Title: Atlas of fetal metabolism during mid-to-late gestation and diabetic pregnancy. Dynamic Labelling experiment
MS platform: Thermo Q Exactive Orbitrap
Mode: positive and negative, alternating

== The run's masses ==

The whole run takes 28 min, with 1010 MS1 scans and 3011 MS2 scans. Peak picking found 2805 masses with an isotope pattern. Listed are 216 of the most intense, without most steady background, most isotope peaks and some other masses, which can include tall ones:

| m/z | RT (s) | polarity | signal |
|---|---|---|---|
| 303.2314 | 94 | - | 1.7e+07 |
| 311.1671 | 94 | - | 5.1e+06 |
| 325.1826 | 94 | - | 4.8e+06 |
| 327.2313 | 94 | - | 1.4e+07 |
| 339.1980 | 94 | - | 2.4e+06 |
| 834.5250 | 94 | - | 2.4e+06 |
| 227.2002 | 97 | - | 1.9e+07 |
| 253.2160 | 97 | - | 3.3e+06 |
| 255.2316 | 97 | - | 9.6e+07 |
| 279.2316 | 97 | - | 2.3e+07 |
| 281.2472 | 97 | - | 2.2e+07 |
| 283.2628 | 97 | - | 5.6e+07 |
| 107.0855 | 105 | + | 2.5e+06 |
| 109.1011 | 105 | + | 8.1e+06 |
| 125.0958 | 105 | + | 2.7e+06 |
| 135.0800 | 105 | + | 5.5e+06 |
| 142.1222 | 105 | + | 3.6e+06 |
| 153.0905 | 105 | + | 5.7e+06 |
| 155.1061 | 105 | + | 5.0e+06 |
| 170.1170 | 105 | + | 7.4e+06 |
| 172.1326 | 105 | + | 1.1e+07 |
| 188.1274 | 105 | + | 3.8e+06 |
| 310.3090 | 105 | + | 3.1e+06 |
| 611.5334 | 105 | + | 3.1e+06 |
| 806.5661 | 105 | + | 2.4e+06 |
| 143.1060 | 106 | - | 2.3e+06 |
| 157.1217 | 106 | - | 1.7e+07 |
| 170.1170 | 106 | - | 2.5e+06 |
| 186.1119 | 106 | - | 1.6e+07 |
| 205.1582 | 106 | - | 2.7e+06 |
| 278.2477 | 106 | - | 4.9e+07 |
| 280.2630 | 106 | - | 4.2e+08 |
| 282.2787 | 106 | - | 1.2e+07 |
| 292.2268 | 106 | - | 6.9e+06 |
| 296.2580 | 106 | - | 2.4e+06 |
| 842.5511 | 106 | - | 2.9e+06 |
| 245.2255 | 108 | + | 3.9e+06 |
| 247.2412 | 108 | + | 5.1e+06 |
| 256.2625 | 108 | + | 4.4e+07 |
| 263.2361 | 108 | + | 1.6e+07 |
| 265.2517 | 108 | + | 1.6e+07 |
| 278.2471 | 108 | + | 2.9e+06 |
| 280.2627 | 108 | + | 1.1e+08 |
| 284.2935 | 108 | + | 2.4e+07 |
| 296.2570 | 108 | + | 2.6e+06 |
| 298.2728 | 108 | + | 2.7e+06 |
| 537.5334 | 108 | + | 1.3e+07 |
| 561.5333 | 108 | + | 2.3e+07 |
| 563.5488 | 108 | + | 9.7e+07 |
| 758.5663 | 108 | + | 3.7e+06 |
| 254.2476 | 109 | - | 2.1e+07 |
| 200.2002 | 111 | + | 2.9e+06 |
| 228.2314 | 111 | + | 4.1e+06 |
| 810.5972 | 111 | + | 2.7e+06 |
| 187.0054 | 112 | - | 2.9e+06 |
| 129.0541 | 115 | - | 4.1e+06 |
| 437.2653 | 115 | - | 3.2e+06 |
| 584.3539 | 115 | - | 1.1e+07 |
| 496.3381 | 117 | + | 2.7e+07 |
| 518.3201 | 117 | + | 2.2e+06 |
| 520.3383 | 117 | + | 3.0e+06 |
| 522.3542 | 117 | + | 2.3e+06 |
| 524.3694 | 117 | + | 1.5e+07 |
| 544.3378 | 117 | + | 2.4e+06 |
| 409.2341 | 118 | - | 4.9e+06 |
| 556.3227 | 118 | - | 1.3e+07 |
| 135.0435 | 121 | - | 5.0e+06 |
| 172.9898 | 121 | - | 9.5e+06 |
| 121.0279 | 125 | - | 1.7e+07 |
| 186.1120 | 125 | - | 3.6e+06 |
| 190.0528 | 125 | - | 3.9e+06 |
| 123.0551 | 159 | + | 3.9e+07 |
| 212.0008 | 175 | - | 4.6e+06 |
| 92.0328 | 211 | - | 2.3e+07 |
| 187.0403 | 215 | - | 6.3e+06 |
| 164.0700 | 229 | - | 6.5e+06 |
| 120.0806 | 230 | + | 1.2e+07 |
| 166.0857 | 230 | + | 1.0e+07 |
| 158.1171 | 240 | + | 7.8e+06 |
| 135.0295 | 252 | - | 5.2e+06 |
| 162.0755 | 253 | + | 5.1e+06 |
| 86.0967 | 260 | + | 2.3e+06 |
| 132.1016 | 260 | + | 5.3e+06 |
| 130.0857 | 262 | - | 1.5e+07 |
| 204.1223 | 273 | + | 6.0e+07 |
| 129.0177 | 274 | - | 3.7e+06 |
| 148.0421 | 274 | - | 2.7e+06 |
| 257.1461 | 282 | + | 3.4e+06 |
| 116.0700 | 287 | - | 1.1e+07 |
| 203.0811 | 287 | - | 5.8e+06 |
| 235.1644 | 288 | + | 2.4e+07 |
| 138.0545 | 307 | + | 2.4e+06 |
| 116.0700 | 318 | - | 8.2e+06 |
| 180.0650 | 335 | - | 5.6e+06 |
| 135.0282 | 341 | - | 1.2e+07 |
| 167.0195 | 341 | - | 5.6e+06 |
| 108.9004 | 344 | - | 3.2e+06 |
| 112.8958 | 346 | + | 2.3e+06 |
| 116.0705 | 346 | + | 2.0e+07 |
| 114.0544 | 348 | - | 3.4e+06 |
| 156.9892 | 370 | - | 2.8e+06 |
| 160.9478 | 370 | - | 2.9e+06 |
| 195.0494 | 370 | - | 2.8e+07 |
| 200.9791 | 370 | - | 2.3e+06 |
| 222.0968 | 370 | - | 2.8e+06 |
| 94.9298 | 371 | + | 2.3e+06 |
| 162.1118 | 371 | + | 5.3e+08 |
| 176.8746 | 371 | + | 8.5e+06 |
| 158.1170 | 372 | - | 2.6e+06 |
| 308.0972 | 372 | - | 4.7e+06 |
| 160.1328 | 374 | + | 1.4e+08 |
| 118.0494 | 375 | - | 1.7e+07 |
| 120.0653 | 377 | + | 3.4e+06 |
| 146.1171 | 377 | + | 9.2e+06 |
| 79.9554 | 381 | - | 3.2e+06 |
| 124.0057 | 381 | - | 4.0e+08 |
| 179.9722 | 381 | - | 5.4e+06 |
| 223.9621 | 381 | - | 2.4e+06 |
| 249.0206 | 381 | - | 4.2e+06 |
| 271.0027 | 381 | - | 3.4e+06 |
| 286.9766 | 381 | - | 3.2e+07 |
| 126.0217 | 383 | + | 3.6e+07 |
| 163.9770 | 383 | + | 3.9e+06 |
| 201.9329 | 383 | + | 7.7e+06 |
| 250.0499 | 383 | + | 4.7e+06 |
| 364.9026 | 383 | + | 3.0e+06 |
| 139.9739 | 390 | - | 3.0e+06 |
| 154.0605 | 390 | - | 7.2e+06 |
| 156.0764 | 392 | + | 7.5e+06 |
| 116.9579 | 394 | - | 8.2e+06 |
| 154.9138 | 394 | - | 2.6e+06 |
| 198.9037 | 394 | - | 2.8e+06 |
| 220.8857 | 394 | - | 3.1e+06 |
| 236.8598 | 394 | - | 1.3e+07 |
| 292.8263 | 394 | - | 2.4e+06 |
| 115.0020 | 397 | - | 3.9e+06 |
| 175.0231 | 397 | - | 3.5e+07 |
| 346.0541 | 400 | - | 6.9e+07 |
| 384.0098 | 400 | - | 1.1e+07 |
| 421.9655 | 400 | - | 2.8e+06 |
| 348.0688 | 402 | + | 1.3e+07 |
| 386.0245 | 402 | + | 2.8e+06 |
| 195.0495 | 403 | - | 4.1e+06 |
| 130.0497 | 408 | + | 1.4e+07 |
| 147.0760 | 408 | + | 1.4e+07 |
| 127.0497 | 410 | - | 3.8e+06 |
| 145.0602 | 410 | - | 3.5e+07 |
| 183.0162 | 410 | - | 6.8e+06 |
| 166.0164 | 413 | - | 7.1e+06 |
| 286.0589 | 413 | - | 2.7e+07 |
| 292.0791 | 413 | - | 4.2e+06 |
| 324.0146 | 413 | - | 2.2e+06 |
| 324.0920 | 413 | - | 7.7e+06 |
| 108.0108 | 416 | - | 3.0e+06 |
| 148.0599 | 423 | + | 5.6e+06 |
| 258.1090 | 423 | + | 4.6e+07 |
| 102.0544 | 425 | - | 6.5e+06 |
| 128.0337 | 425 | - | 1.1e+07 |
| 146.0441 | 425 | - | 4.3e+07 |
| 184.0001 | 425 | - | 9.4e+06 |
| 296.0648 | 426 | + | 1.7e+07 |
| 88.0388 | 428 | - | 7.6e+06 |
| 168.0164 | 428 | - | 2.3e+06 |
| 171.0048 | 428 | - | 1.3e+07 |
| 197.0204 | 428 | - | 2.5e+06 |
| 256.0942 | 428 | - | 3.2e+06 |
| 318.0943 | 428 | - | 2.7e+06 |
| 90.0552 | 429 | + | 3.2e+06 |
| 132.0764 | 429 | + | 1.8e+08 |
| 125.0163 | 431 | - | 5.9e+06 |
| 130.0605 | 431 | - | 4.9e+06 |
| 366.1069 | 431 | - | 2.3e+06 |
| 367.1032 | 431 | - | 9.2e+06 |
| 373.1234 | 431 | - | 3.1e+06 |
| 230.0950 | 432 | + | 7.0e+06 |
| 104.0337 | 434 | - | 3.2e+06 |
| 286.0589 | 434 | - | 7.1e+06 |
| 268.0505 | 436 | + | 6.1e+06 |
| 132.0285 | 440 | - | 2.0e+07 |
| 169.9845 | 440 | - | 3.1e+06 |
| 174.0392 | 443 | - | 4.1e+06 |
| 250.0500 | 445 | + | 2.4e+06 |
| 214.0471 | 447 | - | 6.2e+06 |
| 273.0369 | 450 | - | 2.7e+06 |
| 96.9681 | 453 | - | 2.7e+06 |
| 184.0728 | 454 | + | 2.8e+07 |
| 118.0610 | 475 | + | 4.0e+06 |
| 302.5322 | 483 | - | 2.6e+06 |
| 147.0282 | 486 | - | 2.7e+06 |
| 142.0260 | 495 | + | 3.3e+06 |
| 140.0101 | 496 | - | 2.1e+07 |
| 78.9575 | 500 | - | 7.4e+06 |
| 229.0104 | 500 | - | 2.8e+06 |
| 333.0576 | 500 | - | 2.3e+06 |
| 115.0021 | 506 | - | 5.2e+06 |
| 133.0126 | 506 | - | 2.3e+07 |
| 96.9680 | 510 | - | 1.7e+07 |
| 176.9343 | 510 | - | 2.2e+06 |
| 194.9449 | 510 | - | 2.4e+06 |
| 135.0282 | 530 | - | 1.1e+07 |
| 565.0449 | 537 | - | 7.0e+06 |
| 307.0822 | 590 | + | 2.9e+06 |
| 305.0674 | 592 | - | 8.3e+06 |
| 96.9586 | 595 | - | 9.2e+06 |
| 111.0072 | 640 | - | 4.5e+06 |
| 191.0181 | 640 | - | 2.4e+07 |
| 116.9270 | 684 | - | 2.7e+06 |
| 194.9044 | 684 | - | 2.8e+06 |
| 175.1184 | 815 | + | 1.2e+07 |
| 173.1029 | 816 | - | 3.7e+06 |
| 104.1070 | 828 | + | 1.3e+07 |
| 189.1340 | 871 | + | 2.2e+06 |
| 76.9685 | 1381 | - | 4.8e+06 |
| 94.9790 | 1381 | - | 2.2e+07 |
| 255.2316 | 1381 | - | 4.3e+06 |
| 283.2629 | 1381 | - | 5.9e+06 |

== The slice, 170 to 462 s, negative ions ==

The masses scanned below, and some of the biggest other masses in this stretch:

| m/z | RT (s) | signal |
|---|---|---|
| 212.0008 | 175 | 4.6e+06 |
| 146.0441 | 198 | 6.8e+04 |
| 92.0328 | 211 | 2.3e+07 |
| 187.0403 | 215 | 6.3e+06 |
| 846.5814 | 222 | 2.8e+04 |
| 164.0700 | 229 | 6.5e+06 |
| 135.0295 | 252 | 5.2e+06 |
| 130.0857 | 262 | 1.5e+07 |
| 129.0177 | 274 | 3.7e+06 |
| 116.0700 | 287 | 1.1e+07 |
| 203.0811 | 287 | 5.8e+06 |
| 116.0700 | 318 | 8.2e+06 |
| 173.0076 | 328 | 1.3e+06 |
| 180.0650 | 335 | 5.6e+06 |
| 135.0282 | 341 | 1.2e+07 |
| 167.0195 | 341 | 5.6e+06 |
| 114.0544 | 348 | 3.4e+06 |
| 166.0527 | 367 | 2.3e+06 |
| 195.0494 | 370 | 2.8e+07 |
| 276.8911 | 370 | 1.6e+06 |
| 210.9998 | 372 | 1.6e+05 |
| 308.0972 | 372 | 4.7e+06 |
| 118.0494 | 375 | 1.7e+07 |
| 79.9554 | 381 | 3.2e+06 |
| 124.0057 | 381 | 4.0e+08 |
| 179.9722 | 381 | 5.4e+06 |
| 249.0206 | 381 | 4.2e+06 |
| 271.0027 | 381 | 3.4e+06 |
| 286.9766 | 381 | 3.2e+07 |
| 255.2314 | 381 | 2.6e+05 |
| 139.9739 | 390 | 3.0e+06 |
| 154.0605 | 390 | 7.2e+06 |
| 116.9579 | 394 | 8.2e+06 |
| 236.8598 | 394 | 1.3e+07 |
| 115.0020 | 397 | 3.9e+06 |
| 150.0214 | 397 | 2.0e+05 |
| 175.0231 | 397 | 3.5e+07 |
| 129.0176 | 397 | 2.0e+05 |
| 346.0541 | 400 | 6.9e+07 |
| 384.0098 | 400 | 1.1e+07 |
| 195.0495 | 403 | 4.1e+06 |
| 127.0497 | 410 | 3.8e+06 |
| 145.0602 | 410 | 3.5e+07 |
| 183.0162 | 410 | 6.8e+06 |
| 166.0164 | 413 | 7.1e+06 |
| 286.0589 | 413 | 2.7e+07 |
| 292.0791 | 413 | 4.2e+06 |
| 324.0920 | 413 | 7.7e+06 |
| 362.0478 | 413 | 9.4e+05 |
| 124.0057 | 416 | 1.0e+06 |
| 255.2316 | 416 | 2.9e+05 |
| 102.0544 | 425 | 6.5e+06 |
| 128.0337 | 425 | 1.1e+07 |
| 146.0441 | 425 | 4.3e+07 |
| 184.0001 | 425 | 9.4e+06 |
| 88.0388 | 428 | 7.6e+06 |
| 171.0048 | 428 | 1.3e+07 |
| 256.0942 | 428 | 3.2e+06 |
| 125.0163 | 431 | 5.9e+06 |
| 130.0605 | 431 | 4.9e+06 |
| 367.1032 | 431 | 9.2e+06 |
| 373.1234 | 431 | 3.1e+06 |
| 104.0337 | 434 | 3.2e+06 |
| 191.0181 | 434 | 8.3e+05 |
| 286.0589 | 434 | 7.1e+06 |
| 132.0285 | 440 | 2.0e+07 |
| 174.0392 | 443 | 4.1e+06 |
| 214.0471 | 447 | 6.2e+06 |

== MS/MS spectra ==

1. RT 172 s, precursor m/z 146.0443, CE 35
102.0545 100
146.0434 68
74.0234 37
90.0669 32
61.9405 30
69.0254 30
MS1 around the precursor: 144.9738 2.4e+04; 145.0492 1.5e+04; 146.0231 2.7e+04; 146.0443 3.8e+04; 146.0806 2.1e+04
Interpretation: The ion is C5H8NO4-. A better scan would help confirm this. The spectrum may be mixed.

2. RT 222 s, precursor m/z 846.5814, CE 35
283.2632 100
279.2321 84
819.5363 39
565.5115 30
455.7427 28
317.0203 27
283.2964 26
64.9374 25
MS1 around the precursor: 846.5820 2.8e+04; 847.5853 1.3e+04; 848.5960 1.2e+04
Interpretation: Tentative composition C45H85NO11P-. Estimated probability 0.59.
Structure candidates for C45H86NO11P [M-H]-, most likely first:
  CCCCCCCCCCCCCCCCCC(=O)OCC(COP(=O)(O)OCCNC(=O)CCC(=O)O)OC(=O)CCCCCCCCCCCCCCCCC, p=0.24
  none of these, p=0.76
Peak assignments:
  279.2321: C18H31O2-
  283.2632: C18H35O2-
  317.0203: C15H10O6P-

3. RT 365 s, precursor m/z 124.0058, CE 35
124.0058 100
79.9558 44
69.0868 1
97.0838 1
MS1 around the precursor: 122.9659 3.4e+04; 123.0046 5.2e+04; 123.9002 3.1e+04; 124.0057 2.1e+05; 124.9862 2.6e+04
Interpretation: Likely inorganic or metal-containing ion. Estimated probability 0.65.

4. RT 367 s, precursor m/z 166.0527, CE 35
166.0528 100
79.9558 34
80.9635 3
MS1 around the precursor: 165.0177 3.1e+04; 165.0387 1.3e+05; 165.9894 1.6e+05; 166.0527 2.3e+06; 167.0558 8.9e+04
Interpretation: Likely inorganic or metal-containing ion. A better scan would help confirm this. Estimated probability 0.78.

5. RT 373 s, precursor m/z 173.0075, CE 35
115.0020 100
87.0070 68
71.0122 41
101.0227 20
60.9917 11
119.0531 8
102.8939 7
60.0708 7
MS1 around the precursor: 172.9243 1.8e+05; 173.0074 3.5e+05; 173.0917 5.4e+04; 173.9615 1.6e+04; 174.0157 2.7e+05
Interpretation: C6H5O6-; most likely C6H6O6 as [M-H]-. No structure assigned. Some main peaks are unassigned, so the spectrum may be mixed.

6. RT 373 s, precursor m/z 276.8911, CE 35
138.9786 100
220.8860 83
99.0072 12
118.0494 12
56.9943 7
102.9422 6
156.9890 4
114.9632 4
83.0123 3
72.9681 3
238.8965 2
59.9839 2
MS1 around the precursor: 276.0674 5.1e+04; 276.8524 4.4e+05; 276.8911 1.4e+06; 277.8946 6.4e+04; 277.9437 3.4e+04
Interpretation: Likely inorganic or metal-containing ion. Estimated probability 0.80.

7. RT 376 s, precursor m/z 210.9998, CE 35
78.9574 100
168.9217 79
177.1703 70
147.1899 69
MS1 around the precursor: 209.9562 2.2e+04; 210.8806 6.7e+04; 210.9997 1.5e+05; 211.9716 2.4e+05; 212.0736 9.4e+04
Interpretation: The ion is C5H8O7P-. A better scan would help confirm this. Some main peaks are unassigned, so the spectrum may be mixed.

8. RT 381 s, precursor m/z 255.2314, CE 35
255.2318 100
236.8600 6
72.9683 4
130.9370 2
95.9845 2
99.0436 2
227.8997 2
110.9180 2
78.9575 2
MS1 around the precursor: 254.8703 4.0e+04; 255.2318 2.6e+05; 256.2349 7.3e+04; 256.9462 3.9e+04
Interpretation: Tentative composition C16H31O2-.

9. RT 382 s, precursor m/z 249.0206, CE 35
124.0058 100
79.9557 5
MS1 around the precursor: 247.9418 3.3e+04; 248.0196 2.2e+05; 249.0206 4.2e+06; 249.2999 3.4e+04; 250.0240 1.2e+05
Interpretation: Tentative composition C4H13N2O6S2-. Some main peaks are unassigned, so the spectrum may be mixed.

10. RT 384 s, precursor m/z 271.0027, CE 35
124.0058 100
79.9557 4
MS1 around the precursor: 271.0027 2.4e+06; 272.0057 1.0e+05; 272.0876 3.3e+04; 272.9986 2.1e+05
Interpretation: Tentative composition C4H12N2NaO6S2-. Another ion of the same compound would help confirm this. Some main peaks are unassigned, so the spectrum may be mixed.

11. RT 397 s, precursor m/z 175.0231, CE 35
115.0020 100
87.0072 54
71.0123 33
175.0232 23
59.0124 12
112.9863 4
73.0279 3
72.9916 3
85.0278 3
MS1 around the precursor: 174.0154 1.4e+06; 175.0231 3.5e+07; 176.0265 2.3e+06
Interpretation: Tentative composition C6H7O6-. The call may need more than this one scan. Some main peaks are unassigned, so the spectrum may be mixed.

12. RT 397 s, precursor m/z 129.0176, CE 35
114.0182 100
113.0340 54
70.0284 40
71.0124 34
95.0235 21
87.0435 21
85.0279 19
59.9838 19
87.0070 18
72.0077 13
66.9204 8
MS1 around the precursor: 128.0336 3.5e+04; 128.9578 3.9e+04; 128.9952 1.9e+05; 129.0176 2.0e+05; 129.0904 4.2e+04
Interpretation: No confident formula. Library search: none. The spectrum may be mixed.

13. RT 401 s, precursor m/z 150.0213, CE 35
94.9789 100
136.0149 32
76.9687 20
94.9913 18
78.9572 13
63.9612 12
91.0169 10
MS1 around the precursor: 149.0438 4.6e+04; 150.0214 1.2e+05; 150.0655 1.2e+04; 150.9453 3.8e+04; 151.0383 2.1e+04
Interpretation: Likely inorganic or metal-containing ion. Estimated probability 0.65.

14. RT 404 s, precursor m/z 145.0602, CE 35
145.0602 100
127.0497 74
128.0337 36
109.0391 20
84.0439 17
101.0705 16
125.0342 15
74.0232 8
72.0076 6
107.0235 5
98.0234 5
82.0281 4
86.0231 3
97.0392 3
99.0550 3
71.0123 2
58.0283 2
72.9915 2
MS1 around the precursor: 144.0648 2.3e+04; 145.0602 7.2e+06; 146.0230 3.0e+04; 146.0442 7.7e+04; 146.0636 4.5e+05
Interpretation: Precursor loses NH3 to 128.0337, H2O to 127.0497, 2 H2O to 109.0391, CO2 to 101.0705. No confident formula. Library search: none.

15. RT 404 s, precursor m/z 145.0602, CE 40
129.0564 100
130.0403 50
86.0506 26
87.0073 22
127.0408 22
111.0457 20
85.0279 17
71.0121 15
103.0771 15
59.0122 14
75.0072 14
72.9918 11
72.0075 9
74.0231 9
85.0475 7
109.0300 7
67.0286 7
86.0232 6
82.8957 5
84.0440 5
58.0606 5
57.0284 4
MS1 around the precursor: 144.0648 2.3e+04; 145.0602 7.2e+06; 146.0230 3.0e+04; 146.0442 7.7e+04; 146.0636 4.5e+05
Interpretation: No confident formula. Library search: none.

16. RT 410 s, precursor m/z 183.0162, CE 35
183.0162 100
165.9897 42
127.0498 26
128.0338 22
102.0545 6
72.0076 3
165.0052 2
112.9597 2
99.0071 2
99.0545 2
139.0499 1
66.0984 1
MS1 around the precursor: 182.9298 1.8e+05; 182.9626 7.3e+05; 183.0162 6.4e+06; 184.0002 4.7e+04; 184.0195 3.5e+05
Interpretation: Tentative composition C5H3N4O4-.

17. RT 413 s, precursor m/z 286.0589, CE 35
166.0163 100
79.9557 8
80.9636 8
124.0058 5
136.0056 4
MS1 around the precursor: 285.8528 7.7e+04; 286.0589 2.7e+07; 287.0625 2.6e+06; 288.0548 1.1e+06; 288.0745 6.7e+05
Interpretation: C8H16NO8S-; most likely C8H17NO8S as [M-H]-. No structure assigned.

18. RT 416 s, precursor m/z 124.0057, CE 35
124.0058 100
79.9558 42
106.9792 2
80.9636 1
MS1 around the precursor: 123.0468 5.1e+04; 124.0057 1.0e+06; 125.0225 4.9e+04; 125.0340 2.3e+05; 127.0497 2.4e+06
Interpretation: Likely inorganic or metal-containing ion. Estimated probability 0.80.

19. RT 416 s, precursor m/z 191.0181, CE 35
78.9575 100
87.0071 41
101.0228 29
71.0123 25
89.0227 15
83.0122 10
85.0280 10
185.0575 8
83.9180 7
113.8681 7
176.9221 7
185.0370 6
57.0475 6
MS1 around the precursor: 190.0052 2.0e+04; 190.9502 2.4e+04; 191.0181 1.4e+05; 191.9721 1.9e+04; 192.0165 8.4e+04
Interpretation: Tentative composition C6H7O7-. Some main peaks are unassigned, so the spectrum may be mixed.

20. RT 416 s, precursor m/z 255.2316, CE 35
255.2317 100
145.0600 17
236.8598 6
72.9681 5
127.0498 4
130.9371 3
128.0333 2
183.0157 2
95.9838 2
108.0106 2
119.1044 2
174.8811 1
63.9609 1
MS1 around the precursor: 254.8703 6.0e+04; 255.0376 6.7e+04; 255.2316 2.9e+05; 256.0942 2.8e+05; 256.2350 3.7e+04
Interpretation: C16H31O2-; most likely C16H32O2 as [M-H]-. No structure assigned.

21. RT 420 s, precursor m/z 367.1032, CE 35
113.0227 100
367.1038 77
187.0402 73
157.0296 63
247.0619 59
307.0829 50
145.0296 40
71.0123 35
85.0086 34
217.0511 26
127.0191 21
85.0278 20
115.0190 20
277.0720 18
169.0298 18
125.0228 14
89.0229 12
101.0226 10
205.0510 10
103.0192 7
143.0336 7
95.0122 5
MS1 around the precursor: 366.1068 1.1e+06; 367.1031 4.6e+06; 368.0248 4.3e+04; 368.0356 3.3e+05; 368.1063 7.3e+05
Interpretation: Precursor loses C2H4O2 to 307.0829, C6H12O6 to 187.0402. Tentative formulas, best first: C18H15N4O5-, score 0.34. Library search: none.

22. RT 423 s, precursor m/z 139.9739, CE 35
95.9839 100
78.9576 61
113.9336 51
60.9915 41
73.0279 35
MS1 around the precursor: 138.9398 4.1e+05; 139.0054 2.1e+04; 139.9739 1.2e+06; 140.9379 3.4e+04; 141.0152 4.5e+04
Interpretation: Likely inorganic or metal-containing ion. A better scan would help confirm this. Estimated probability 0.78.

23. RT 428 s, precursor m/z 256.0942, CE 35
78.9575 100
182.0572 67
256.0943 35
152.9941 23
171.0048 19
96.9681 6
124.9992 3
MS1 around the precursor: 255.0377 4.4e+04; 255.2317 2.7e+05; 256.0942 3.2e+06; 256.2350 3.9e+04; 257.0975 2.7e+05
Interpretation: The ion is C8H19NO6P-. Some main peaks are unassigned, so the spectrum may be mixed.

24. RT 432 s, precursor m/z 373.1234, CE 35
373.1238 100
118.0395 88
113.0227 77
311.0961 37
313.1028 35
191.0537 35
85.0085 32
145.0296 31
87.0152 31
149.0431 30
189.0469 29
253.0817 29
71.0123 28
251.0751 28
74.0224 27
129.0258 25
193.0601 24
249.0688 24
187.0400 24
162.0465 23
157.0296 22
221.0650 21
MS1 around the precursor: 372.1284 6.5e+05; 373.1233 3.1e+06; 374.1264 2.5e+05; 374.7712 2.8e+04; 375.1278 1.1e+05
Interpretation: Precursor loses C2H4O2 to 313.1028, C6H12O6 to 193.0601. No confident formula. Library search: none.

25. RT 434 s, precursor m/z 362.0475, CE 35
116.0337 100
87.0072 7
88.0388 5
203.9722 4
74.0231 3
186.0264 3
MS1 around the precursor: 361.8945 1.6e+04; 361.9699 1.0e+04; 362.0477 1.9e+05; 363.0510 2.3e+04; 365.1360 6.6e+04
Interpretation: No confident formula. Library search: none.

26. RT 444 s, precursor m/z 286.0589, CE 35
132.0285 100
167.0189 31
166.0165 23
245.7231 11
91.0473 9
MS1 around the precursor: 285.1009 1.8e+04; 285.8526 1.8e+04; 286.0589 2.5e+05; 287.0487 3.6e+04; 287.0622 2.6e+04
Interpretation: Tentative composition C8H16NO8S-. A better scan would help confirm this.

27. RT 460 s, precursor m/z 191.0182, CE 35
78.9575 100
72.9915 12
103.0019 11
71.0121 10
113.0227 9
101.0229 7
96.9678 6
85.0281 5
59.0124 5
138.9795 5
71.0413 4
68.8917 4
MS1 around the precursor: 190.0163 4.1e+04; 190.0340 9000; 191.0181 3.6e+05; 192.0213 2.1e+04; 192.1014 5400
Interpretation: The ion is C6H7O7-. A better scan would help confirm this. Some main peaks are unassigned, so the spectrum may be mixed.

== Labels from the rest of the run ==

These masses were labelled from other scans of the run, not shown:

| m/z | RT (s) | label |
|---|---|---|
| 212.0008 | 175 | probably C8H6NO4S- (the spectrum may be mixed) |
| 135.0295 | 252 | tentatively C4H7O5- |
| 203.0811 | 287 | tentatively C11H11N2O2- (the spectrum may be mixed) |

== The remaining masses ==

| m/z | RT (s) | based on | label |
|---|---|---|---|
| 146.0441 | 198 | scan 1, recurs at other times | probably C5H8NO4- (the spectrum may be mixed) (perhaps background, or a peak's tail) |
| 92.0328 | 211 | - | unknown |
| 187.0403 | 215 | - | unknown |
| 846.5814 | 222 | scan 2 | tentatively C45H85NO11P- |
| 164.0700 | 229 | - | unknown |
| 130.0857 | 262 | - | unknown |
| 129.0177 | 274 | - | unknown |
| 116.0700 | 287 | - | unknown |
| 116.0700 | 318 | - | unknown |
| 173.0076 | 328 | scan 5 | probably C6H6O6 [M-H]- (the spectrum may be mixed) |
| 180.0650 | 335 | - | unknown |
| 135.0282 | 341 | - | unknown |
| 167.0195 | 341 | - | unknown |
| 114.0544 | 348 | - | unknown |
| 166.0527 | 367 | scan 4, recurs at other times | probably an inorganic or metal-containing ion (perhaps background, or a peak's tail) |
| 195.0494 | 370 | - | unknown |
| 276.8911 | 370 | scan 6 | probably an inorganic or metal-containing ion |
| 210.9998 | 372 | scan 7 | probably C5H8O7P- (the spectrum may be mixed) |
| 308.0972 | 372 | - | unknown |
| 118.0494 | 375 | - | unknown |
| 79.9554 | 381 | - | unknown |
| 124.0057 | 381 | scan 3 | probably an inorganic or metal-containing ion |
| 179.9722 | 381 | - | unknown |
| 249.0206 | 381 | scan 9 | tentatively C4H13N2O6S2- (the spectrum may be mixed) |
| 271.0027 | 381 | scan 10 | tentatively C4H12N2NaO6S2- (the spectrum may be mixed) |
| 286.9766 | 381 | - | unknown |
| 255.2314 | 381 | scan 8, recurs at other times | tentatively C16H31O2- (perhaps background, or a peak's tail) |
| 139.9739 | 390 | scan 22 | probably an inorganic or metal-containing ion |
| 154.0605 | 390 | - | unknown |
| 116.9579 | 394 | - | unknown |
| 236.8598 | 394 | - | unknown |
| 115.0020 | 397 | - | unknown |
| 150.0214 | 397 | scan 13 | probably an inorganic or metal-containing ion |
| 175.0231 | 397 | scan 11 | tentatively C6H7O6- (the spectrum may be mixed) |
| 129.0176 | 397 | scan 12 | unknown |
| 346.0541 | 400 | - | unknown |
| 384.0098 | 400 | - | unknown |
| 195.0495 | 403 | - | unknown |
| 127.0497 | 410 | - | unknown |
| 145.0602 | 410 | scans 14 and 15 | unknown |
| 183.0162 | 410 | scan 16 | tentatively C5H3N4O4- |
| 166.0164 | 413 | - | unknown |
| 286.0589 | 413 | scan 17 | probably C8H17NO8S [M-H]- |
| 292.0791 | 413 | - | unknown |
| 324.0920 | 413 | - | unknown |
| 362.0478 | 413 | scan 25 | unknown |
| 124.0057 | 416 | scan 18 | probably an inorganic or metal-containing ion |
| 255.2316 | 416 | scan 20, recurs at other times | probably C16H32O2 [M-H]- (perhaps background, or a peak's tail) |
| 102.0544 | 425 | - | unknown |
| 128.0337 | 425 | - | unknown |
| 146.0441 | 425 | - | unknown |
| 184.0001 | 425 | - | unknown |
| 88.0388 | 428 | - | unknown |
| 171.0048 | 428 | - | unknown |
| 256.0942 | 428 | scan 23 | probably C8H19NO6P- (the spectrum may be mixed) |
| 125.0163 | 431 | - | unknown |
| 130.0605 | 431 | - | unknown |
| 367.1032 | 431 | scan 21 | unknown |
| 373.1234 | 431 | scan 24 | unknown |
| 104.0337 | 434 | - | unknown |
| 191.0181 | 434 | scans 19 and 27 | tentatively C6H7O7- (the spectrum may be mixed) |
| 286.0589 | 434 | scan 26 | tentatively C8H16NO8S- |
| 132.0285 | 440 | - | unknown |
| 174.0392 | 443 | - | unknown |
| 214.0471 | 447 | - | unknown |